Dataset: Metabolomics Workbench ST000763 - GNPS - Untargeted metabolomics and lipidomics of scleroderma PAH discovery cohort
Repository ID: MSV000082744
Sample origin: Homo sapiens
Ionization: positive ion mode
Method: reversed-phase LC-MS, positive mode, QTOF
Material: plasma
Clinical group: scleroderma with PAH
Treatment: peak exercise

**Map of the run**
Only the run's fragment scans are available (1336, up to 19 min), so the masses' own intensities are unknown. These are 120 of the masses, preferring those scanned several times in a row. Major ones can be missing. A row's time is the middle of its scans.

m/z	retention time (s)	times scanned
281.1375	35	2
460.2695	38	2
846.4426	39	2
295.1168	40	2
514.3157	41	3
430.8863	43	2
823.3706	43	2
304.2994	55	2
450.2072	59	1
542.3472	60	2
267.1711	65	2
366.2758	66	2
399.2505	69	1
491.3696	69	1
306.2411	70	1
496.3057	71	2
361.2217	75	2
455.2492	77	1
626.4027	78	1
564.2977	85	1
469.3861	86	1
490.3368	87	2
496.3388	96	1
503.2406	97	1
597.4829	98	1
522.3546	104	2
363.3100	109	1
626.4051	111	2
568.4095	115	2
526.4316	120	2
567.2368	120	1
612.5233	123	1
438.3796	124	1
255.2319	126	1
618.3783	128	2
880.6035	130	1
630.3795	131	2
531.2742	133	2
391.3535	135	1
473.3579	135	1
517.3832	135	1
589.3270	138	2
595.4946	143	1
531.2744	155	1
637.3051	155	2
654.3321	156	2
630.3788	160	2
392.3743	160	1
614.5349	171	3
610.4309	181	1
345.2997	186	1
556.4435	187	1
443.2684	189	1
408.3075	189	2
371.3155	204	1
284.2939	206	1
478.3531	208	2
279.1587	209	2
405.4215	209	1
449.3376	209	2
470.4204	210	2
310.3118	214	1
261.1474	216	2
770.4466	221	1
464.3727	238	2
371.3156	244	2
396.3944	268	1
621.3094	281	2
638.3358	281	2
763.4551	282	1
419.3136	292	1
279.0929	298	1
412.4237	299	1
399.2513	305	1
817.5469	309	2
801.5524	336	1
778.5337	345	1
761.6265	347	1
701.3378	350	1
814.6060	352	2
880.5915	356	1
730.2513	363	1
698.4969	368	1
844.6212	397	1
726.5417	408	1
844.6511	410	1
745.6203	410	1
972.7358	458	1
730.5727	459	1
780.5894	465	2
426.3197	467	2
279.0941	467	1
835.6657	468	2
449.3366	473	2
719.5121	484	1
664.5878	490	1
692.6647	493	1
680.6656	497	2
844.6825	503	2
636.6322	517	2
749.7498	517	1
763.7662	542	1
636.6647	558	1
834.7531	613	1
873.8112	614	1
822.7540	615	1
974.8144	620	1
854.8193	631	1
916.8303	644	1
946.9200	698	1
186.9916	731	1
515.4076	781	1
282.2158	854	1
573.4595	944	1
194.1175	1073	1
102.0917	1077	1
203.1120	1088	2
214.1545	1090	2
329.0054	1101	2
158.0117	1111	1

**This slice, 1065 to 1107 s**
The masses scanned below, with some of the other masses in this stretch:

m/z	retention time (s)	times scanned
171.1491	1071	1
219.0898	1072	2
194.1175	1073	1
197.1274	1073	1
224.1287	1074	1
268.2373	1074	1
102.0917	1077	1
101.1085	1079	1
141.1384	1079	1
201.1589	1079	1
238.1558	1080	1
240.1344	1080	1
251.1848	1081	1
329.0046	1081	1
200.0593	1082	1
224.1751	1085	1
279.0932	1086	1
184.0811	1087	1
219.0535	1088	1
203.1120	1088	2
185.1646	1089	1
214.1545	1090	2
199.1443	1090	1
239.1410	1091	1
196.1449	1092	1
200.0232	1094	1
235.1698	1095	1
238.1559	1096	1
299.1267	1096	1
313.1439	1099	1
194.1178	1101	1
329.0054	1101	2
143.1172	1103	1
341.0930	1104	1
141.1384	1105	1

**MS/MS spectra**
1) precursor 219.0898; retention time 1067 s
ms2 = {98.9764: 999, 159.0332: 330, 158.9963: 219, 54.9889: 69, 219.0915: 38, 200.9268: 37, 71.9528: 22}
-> Reads as metal adduct ion. Estimated probability 0.71.

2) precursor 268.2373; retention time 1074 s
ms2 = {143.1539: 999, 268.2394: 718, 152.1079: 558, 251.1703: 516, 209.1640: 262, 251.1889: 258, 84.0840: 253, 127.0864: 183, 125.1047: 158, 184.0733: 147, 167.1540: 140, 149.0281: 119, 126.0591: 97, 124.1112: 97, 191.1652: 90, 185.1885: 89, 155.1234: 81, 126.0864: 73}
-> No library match. No confident formula. Losses from the precursor: C3H9N to 209.1640. By mass alone: 152.1079 C9H14NO+, 143.1539 C8H19N2+.

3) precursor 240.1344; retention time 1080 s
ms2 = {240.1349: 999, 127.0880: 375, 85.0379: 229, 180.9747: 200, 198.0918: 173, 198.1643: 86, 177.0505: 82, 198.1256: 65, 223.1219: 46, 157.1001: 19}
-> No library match. No confident formula. Losses from the precursor: C2H2O to 198.1256. By mass alone: 127.0880 C6H11N2O+.

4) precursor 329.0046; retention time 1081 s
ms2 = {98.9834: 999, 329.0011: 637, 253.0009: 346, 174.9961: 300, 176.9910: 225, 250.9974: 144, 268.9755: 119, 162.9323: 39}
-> Ion C10H14KN2O4S2+, likely [M+K]+ of C10H14N2O4S2; structure open. Estimated probability 0.83. Class: Benzene and substituted derivatives. A better scan would help confirm this.

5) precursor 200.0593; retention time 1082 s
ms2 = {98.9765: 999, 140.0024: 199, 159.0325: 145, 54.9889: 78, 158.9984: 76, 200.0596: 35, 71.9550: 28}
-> Probably not a sample metabolite as such: calcium adduct ion, CaC7H14NO3+. Estimated probability 0.58.

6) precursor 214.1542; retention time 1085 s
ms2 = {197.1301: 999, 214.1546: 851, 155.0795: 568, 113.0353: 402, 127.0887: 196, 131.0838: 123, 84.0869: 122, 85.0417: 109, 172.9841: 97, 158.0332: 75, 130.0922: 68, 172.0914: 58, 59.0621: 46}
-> Ion C10H20N3O2+, likely [M+H]+ of C10H19N3O2; structure open. A better scan would help confirm this. Estimated probability 0.73.

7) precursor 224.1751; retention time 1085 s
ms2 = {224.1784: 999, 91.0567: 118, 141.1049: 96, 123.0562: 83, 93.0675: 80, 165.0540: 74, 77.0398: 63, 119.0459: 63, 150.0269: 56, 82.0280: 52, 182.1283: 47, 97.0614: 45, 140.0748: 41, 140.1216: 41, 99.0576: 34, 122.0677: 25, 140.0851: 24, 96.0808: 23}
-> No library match. No confident formula. Losses from the precursor: C3H6 to 182.1283. By mass alone: 96.0808 C6H10N+, 77.0398 C6H5+.

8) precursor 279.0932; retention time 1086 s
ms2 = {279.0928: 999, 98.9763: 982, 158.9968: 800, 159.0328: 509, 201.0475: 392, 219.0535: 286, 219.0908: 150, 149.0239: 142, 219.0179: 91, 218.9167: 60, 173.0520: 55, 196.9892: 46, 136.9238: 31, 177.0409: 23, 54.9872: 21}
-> Composition C18H16OP+; not identified further. Some main peaks are unassigned, so the spectrum may be mixed.

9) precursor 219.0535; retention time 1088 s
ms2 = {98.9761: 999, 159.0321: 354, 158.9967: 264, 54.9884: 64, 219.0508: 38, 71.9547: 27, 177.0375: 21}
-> Reads as metal adduct ion. Estimated probability 0.60.

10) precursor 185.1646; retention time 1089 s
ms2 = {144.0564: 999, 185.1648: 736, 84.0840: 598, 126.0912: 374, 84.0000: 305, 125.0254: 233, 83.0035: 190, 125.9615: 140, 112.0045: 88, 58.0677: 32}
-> Ion formula probably C10H21N2O+. Some main peaks are unassigned, so the spectrum may be mixed.

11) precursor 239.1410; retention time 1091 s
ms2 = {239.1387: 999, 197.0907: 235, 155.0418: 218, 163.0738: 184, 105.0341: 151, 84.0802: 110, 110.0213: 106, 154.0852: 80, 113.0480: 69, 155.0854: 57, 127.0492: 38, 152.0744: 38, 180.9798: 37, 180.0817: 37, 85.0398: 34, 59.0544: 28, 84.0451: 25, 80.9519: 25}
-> Ion formula probably C12H19N2O3+. This spectrum alone may not be enough to confirm it. Estimated probability 0.77.
Possible structures for C12H15NO3 [M+NH4]+ (probability): Carbofuran, CNC(=O)Oc1cccc2c1OC(C)(C)C2 0.26; not listed 0.74

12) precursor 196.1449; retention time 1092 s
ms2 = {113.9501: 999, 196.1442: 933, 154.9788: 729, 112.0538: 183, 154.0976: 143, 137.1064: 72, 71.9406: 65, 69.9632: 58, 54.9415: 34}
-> Ion formula probably C10H18N3O+. This ion alone may not settle the call. Some main peaks are unassigned, so the spectrum may be mixed.

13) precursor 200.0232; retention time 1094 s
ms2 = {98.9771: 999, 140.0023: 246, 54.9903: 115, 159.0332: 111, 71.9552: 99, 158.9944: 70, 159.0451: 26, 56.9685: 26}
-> Probably not a sample metabolite as such: calcium adduct ion, CaC6H10NO4+. Estimated probability 0.80.

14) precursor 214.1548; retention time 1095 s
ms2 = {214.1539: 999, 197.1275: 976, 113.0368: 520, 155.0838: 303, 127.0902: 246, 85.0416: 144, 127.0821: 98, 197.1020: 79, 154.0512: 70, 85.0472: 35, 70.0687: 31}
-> Ion formula probably C10H20N3O2+. A better scan would help confirm this.

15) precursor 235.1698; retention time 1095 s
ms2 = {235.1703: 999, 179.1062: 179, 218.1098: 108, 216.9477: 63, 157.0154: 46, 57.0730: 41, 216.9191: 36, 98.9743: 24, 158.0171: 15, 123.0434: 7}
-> Likely 3,5-Ditert-butyl-4-hydroxybenzaldehyde, CC(C)(C)c1cc(C=O)cc(C(C)(C)C)c1O (C15H22O2, [M+H]+).

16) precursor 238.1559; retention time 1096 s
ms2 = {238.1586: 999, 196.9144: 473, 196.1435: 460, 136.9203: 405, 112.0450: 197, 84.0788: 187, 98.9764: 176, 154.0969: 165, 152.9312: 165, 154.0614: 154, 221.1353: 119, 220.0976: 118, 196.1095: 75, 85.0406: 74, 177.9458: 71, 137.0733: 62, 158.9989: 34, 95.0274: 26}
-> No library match. No confident formula. Losses from the precursor: C3H6 to 196.1095. By mass alone: 85.0406 C3H5N2O+.

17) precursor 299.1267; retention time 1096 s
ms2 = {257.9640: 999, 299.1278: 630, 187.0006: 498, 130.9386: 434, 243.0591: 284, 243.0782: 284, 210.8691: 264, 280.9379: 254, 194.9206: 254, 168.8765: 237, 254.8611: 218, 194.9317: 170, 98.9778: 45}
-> Ion formula probably C12H28O2PS2+. A better scan would help confirm this.

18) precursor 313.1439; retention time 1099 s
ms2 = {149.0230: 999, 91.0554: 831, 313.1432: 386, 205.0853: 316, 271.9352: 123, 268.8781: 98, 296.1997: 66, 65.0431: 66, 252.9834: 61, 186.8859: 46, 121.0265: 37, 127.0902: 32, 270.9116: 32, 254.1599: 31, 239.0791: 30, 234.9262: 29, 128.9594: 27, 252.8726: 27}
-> [M+H]+ of C19H20O4; probably Benzyl butyl phthalate, CCCCOC(=O)c1ccccc1C(=O)OCc1ccccc1 or a near isomer. A better scan would help confirm this. Estimated probability 0.80.

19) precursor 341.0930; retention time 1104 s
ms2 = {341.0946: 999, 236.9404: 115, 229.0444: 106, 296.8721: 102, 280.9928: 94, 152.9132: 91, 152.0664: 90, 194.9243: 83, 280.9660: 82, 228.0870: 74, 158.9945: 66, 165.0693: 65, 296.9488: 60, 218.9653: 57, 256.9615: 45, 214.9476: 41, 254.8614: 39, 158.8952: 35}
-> Ion formula probably C19H18O4P+.

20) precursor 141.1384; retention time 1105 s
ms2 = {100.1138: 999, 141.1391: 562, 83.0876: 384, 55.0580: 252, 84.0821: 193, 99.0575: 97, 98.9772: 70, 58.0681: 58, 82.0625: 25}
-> Ion formula probably C8H17N2+. Some main peaks are unassigned, so the spectrum may be mixed.

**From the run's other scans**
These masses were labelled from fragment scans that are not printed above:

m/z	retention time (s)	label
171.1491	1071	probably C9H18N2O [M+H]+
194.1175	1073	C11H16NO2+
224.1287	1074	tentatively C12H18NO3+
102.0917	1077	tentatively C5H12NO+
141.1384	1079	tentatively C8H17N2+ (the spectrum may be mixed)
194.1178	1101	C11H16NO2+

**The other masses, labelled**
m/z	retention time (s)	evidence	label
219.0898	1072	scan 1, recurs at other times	probably a metal adduct ion (perhaps background, or a peak's tail)
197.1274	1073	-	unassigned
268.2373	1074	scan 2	unassigned
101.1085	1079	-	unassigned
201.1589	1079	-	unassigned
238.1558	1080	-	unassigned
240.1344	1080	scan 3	unassigned
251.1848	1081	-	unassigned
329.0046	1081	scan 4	probably C10H14N2O4S2 [M+K]+
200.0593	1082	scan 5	probably a calcium adduct ion
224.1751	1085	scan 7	unassigned
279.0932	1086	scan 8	probably C18H16OP+ (the spectrum may be mixed)
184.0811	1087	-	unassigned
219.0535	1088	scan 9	probably a metal adduct ion
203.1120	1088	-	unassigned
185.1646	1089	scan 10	tentatively C10H21N2O+ (the spectrum may be mixed)
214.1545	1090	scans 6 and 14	probably C10H19N3O2 [M+H]+
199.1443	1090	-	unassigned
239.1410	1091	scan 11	tentatively C12H19N2O3+
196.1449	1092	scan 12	tentatively C10H18N3O+ (the spectrum may be mixed)
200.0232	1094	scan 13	probably a calcium adduct ion
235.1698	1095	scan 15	likely 3,5-Ditert-butyl-4-hydroxybenzaldehyde, C15H22O2 [M+H]+, usually a lab contaminant
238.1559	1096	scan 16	unassigned
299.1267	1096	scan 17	tentatively C12H28O2PS2+
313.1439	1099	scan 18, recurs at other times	likely Benzyl butyl phthalate or an isomer, C19H20O4 [M+H]+, usually a lab contaminant (perhaps background, or a peak's tail)
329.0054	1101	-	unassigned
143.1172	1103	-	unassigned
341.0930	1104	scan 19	tentatively C19H18O4P+
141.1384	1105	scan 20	tentatively C8H17N2+ (the spectrum may be mixed)